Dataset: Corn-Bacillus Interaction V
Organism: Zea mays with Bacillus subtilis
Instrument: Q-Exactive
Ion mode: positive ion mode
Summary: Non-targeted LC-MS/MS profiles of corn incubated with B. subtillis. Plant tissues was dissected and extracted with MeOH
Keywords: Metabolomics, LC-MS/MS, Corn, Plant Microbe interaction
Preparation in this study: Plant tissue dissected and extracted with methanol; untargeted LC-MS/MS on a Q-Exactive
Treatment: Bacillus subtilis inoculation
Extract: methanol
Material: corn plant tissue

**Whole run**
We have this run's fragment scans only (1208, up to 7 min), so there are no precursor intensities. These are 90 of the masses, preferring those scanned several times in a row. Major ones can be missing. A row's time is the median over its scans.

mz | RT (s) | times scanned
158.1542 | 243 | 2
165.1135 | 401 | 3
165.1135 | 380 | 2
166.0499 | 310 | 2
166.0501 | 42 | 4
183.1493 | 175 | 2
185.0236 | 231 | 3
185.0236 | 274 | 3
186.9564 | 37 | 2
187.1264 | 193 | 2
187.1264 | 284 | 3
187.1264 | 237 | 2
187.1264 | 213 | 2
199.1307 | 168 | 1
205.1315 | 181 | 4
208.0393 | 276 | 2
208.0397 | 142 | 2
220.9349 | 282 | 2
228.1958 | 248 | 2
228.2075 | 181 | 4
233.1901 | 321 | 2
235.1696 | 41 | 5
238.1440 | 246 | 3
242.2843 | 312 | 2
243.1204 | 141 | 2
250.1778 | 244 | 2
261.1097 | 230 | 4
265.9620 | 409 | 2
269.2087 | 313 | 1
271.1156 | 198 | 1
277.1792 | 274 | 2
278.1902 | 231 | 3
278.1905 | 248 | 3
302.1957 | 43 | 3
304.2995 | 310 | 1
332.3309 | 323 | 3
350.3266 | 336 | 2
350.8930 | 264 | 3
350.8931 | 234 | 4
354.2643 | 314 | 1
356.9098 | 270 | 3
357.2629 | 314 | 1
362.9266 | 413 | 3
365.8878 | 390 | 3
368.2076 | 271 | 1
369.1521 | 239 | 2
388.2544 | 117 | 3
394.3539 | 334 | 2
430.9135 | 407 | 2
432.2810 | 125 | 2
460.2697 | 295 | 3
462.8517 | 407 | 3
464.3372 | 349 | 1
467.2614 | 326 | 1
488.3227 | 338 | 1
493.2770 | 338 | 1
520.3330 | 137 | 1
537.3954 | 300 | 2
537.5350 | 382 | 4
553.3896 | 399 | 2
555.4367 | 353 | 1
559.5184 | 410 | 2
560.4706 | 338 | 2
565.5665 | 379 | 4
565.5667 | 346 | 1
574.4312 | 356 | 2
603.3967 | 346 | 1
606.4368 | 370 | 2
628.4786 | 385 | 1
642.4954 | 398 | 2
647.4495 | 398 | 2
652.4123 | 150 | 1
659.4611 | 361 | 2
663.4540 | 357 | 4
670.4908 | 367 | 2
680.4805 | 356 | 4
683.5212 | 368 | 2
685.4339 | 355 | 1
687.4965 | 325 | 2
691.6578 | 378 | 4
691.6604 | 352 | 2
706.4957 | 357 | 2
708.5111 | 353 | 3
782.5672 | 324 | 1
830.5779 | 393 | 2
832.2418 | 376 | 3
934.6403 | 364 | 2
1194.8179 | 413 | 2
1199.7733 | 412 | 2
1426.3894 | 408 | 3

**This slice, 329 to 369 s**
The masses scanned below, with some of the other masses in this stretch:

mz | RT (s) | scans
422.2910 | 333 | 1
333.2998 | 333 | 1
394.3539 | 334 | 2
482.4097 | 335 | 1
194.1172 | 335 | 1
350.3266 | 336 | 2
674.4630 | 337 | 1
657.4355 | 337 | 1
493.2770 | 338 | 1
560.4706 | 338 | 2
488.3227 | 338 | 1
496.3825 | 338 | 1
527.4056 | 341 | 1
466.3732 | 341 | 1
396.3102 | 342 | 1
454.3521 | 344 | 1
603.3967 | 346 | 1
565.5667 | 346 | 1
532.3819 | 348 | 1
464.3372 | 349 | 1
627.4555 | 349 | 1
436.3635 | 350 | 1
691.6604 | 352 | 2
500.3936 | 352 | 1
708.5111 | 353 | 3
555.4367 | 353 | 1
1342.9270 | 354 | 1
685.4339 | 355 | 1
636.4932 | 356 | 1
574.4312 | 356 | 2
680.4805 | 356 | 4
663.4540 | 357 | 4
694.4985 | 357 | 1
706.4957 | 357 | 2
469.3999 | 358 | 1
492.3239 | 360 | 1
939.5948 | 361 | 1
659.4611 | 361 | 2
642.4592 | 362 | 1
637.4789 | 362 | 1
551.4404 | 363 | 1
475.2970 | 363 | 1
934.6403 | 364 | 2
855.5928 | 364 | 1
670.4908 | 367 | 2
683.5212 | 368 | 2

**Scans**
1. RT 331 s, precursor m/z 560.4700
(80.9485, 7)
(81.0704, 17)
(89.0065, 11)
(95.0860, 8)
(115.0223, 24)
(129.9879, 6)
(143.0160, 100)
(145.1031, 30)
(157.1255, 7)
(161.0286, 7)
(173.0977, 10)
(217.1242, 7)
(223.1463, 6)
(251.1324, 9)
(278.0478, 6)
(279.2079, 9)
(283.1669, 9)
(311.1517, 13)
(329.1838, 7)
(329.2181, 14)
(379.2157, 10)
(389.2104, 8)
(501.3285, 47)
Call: Ion formula probably C32H66NO4S+. This scan alone may not settle the call.

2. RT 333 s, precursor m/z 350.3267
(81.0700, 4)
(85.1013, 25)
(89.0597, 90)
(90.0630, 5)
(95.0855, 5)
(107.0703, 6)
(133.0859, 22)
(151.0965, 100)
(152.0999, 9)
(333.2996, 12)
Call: Tentatively 2-[2-(2-tridecoxyethoxy)ethoxy]ethanol, CCCCCCCCCCCCCOCCOCCOCCO or a related isomer (C19H40O4, [M+NH4]+).
Assigned peaks:
81.0700 C6H9+
85.1013 C6H13+
95.0855 C7H11+
107.0703 C4H11O3+
151.0965 C6H15O4+
333.2996 C19H41O4+

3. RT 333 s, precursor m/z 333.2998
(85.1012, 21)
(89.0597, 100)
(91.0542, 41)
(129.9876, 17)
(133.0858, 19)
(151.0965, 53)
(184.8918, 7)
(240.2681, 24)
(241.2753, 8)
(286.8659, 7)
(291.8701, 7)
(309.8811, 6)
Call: Elutes with scan 2, and together they fit one molecule, C19H40O4, as [M+NH4]+ there and [M+H]+ here. Tentatively 2-[2-(2-tridecoxyethoxy)ethoxy]ethanol, CCCCCCCCCCCCCOCCOCCOCCO or a related isomer (C19H40O4, [M+H]+).
Assigned peaks:
85.1012 C6H13+
91.0542 C7H7+
151.0965 C6H15O4+

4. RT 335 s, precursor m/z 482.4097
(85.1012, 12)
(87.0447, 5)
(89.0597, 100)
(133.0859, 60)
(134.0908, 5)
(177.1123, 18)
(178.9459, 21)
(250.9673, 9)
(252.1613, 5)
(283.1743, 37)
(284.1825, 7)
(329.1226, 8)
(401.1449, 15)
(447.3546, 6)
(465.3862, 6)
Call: No formula scored well. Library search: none.

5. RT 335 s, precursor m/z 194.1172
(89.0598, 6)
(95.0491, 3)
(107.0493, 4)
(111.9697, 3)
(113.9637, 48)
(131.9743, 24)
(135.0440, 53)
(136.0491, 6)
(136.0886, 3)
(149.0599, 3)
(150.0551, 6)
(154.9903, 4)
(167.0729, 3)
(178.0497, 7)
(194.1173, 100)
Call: Likely formula C11H15NO2 ([M+H]+, ion C11H16NO2+).

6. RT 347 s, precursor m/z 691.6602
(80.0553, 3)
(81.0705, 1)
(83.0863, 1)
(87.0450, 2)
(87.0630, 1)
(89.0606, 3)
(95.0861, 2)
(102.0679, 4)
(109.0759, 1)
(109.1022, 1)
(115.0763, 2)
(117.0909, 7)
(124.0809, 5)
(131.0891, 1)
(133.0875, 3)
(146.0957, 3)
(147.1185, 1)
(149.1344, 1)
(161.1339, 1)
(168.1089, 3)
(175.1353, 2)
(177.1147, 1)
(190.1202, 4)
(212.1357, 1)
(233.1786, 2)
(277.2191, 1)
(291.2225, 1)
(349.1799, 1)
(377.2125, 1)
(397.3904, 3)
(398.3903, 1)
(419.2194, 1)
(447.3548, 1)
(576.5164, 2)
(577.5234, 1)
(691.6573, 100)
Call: No formula scored well. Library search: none.

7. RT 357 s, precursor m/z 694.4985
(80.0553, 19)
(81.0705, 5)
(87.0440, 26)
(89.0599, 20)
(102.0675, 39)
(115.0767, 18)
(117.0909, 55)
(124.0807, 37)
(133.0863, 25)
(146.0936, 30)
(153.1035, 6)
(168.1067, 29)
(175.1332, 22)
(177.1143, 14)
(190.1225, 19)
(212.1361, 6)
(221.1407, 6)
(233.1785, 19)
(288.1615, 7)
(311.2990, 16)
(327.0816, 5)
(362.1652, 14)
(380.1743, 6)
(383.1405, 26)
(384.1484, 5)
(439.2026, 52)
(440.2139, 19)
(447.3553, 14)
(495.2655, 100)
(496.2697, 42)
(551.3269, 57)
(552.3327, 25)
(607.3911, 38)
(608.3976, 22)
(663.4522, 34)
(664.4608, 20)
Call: No formula scored well. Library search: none.

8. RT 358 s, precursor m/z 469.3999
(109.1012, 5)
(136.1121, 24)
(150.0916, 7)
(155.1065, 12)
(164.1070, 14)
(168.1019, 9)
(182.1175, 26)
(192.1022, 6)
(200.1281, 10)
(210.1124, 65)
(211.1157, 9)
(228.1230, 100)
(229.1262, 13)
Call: Tentative formulas, best first: C27H53N2O4+, score 0.31. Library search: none.

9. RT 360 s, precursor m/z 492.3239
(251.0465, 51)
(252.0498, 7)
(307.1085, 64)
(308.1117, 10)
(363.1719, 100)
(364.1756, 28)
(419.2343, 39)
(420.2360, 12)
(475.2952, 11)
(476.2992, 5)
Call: Tentatively bis(2,4-ditert-butylphenyl) hydrogen phosphate, CC(C)(C)c1ccc(OP(=O)(O)Oc2ccc(C(C)(C)C)cc2C(C)(C)C)c(C(C)(C)C)c1 (C28H43O4P, [M+NH4]+).
Assigned peaks:
251.0465 C12H12O4P+
307.1085 C16H20O4P+
363.1719 C20H28O4P+
419.2343 C24H36O4P+
475.2952 C28H44O4P+
Ranked candidates for C28H43O4P [M+NH4]+:
64% bis(2,4-ditert-butylphenyl) hydrogen phosphate, CC(C)(C)c1ccc(OP(=O)(O)Oc2ccc(C(C)(C)C)cc2C(C)(C)C)c(C(C)(C)C)c1
4% bis(2,6-ditert-butylphenyl) hydrogen phosphate, CC(C)(C)c1cccc(C(C)(C)C)c1OP(=O)(O)Oc1c(C(C)(C)C)cccc1C(C)(C)C
3% bis(3,5-ditert-butylphenyl) hydrogen phosphate, CC(C)(C)c1cc(OP(=O)(O)Oc2cc(C(C)(C)C)cc(C(C)(C)C)c2)cc(C(C)(C)C)c1
29% not listed

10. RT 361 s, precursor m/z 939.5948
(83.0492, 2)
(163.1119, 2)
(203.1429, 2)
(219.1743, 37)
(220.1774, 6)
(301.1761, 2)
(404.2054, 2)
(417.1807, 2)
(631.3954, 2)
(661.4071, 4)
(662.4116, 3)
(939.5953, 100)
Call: Tentatively CC(C)(C)c1cc(CCC(=O)OCC(CO)(COC(=O)CCc2cc(C(C)(C)C)c(O)c(C(C)(C)C)c2)COC(=O)CCc2cc(C(C)(C)C)c(O)c(C(C)(C)C)c2)cc(C(C)(C)C)c1O (C56H84O10, [M+Na]+).
Assigned peaks:
83.0492 C5H7O+
163.1119 C11H15O+
203.1429 C14H19O+
219.1743 C15H23O+
301.1761 C17H26NaO3+
417.1807 C28H26NaO2+
939.5953 C56H84NaO10+ precursor
Ranked candidates for C56H84O10 [M+Na]+:
50% CC(C)(C)c1cc(CCC(=O)OCC(CO)(COC(=O)CCc2cc(C(C)(C)C)c(O)c(C(C)(C)C)c2)COC(=O)CCc2cc(C(C)(C)C)c(O)c(C(C)(C)C)c2)cc(C(C)(C)C)c1O
50% not listed

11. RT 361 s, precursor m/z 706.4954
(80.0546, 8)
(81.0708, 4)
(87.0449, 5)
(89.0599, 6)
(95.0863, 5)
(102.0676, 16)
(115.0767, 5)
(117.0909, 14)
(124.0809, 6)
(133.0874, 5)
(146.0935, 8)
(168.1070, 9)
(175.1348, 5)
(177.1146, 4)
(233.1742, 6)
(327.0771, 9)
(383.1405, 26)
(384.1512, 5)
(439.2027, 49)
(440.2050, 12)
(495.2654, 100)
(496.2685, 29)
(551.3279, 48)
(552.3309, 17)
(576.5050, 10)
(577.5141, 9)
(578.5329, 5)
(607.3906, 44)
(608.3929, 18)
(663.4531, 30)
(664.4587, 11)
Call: Tentative formulas, best first: C37H74NO7P2+, score 0.16. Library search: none.

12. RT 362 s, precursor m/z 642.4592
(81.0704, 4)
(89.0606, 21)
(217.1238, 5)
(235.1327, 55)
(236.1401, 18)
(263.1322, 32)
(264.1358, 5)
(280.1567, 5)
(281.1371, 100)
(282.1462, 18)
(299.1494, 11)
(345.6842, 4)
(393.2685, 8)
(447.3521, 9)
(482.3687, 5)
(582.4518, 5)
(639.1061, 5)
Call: Ion formula probably C35H64NO9+. This ion alone may not settle the call.
Assigned peaks:
81.0704 C6H9+
235.1327 C14H19O3+
236.1401 C14H20O3+•
281.1371 C15H21O5+
282.1462 C15H22O5+•
299.1494 C15H23O6+
482.3687 C24H52NO8+

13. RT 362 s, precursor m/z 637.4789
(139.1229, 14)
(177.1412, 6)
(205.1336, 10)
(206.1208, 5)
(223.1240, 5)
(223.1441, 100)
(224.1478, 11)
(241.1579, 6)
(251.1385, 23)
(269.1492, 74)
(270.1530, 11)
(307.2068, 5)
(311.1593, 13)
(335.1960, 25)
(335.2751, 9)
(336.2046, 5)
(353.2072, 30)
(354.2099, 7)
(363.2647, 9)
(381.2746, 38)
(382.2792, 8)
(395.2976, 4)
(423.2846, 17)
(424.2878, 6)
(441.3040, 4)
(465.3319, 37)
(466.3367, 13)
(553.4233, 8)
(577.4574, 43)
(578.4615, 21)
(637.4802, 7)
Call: Losses from the precursor: C2H4O2 to 577.4574. Tentative formulas, best first: C36H65N2O7+, score 0.29. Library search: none.

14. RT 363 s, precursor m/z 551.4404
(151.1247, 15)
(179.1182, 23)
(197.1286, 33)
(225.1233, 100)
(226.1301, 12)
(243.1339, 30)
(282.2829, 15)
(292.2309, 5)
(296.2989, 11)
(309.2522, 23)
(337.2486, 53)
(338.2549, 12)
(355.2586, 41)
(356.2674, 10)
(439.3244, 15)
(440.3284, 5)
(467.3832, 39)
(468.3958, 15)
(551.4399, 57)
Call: Ion formula probably C32H59N2O5+.
Assigned peaks:
179.1182 C10H15N2O+
197.1286 C10H17N2O2+
225.1233 C11H17N2O3+
226.1301 C11H18N2O3+•
243.1339 C11H19N2O4+
309.2522 C18H33N2O2+
337.2486 C19H33N2O3+
338.2549 C19H34N2O3+•
355.2586 C19H35N2O4+
467.3832 C27H51N2O4+
551.4399 C32H59N2O5+ precursor

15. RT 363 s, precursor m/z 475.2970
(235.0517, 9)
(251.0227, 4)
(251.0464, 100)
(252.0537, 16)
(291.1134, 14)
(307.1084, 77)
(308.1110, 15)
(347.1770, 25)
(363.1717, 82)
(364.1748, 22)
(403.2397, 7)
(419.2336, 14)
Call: Comes out with scan 9, and together they fit one molecule, C28H43O4P, as [M+NH4]+ there and [M+H]+ here. That would make the ion C28H44O4P+.
Assigned peaks:
235.0517 C12H12O3P+
251.0464 C12H12O4P+
252.0537 C12H13O4P+•
291.1134 C16H20O3P+
307.1084 C16H20O4P+
347.1770 C20H28O3P+
363.1717 C20H28O4P+
403.2397 C24H36O3P+
419.2336 C24H36O4P+

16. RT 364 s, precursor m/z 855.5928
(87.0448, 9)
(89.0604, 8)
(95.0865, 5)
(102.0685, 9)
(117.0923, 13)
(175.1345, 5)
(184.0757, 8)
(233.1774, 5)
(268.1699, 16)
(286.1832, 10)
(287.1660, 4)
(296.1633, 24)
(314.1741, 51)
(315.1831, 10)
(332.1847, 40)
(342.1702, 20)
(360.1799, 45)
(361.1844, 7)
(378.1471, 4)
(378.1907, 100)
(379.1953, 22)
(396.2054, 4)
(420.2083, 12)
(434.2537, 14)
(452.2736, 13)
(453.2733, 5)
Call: No formula scored well. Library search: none.

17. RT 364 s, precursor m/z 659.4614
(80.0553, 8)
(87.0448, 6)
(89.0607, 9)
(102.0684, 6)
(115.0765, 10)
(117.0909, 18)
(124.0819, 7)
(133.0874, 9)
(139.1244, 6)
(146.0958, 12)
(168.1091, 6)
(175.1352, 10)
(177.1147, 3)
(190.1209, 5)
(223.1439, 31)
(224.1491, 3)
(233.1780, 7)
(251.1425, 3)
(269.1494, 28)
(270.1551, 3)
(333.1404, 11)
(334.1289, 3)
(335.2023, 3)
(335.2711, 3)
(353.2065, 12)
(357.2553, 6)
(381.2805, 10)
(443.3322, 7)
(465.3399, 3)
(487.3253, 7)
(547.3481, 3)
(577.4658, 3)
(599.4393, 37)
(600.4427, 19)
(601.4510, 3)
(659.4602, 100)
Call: Losses from the precursor: C2H4O2 to 599.4393. No formula scored well. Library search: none.

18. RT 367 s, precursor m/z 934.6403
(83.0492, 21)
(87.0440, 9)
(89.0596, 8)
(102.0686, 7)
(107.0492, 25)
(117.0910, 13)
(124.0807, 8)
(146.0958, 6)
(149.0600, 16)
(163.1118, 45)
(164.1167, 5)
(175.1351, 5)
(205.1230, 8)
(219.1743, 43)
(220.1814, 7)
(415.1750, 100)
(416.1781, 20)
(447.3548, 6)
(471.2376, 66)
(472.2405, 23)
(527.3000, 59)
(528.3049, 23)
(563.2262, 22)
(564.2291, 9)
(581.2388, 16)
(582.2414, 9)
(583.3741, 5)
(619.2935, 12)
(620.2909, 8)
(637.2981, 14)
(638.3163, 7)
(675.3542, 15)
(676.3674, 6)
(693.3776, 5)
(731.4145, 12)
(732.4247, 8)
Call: Appears at about the same time as scan 10, and together they fit one molecule, C56H84O10, as [M+Na]+ there and [M+NH4]+ here. Likely CC(C)(C)c1cc(CCC(=O)OCC(CO)(COC(=O)CCc2cc(C(C)(C)C)c(O)c(C(C)(C)C)c2)COC(=O)CCc2cc(C(C)(C)C)c(O)c(C(C)(C)C)c2)cc(C(C)(C)C)c1O (C56H84O10, [M+NH4]+).
Assigned peaks:
83.0492 C5H7O+
87.0440 C4H7O2+
107.0492 C7H7O+ hydroxybenzyl
117.0910 C6H13O2+
149.0600 C9H9O2+
163.1118 C11H15O+
205.1230 C13H17O2+
219.1743 C15H23O+ (piece *Cc1cc(C(C)(C)C)c(O)c(C(C)(C)C)c1)
415.1750 C23H27O7+
471.2376 C27H35O7+
527.3000 C31H43O7+
581.2388 C32H37O10+
637.2981 C36H45O10+
Ranked candidates for C56H84O10 [M+NH4]+:
73% CC(C)(C)c1cc(CCC(=O)OCC(CO)(COC(=O)CCc2cc(C(C)(C)C)c(O)c(C(C)(C)C)c2)COC(=O)CCc2cc(C(C)(C)C)c(O)c(C(C)(C)C)c2)cc(C(C)(C)C)c1O
27% not listed

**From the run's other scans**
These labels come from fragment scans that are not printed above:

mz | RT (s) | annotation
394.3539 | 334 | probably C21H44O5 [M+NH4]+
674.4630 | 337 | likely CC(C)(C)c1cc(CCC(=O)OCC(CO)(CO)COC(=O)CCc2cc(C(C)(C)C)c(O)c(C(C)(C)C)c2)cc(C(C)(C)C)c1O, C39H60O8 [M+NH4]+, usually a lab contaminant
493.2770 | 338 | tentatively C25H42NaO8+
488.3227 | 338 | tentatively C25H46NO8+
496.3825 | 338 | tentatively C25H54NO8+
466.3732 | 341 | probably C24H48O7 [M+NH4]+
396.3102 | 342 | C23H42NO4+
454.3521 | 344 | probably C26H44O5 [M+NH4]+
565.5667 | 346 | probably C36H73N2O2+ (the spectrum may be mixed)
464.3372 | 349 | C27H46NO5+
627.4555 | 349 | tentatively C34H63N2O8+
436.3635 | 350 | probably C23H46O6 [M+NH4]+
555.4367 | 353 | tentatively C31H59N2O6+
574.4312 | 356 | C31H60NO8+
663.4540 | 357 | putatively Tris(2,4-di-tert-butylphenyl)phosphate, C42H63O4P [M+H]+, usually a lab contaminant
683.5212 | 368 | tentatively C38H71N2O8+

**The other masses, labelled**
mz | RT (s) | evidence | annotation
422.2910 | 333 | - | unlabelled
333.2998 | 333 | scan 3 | tentatively 2-[2-(2-tridecoxyethoxy)ethoxy]ethanol or an isomer, C19H40O4 [M+H]+, usually a lab contaminant
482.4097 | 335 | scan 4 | unlabelled
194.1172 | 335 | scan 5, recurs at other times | probably C11H15NO2 [M+H]+ (perhaps background, or a peak's tail)
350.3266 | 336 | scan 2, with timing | probably [M+NH4]+ of the molecule that gives 333.2998 (tentatively 2-[2-(2-tridecoxyethoxy)ethoxy]ethanol or an isomer), usually a lab contaminant
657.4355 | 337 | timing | probably [M+H]+ of the molecule that gives 674.4630 (C39H60O8), usually a lab contaminant
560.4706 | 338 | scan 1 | tentatively C32H66NO4S+
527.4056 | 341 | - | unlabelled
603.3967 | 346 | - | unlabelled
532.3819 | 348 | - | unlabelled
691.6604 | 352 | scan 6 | unlabelled
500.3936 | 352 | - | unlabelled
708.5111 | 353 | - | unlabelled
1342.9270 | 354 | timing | probably [2M+NH4]+ of the molecule that gives 663.4540 (putatively Tris(2,4-di-tert-butylphenyl)phosphate), usually a lab contaminant
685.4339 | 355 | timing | probably [M+Na]+ of the molecule that gives 663.4540 (putatively Tris(2,4-di-tert-butylphenyl)phosphate), usually a lab contaminant
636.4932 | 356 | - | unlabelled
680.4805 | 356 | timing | probably [M+NH4]+ of the molecule that gives 663.4540 (putatively Tris(2,4-di-tert-butylphenyl)phosphate), usually a lab contaminant
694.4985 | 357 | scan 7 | unlabelled
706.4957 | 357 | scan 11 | unlabelled
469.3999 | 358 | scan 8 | unlabelled
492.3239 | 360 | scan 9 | tentatively bis(2,4-ditert-butylphenyl) hydrogen phosphate, C28H43O4P [M+NH4]+, usually a lab contaminant
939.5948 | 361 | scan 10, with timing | probably [M+Na]+ of the molecule that gives 934.6403 (C56H84O10), usually a lab contaminant
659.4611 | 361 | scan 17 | unlabelled
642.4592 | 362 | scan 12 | tentatively C35H64NO9+
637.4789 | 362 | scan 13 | unlabelled
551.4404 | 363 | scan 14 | tentatively C32H59N2O5+
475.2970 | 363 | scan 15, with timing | probably [M+H]+ of the molecule that gives 492.3239 (C28H43O4P), usually a lab contaminant
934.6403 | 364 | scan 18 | likely CC(C)(C)c1cc(CCC(=O)OCC(CO)(COC(=O)CCc2cc(C(C)(C)C)c(O)c(C(C)(C)C)c2)COC(=O)CCc2cc(C(C)(C)C)c(O)c(C(C)(C)C)c2)cc(C(C)(C)C)c1O, C56H84O10 [M+NH4]+, usually a lab contaminant
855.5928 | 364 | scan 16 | unlabelled
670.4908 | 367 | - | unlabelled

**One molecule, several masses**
- At 333 s, 2 masses probably come from one molecule, tentatively 2-[2-(2-tridecoxyethoxy)ethoxy]ethanol or an isomer (C19H40O4), usually a lab contaminant: 333.2998 [M+H]+ and 350.3266 [M+NH4]+.
- At 337 s, 2 masses probably come from one molecule, likely CC(C)(C)c1cc(CCC(=O)OCC(CO)(CO)COC(=O)CCc2cc(C(C)(C)C)c(O)c(C(C)(C)C)c2)cc(C(C)(C)C)c1O (C39H60O8), usually a lab contaminant: 674.4630 [M+NH4]+ and 657.4355 [M+H]+.
- At 357 s, 4 masses probably come from one molecule, putatively Tris(2,4-di-tert-butylphenyl)phosphate (C42H63O4P), usually a lab contaminant: 663.4540 [M+H]+, 685.4339 [M+Na]+, 680.4805 [M+NH4]+ and 1342.9270 [2M+NH4]+.
- At 360 s, 2 masses probably come from one molecule, tentatively bis(2,4-ditert-butylphenyl) hydrogen phosphate (C28H43O4P), usually a lab contaminant: 492.3239 [M+NH4]+ and 475.2970 [M+H]+.
- At 364 s, 2 masses probably come from one molecule, likely CC(C)(C)c1cc(CCC(=O)OCC(CO)(COC(=O)CCc2cc(C(C)(C)C)c(O)c(C(C)(C)C)c2)COC(=O)CCc2cc(C(C)(C)C)c(O)c(C(C)(C)C)c2)cc(C(C)(C)C)c1O (C56H84O10), usually a lab contaminant: 934.6403 [M+NH4]+ and 939.5948 [M+Na]+.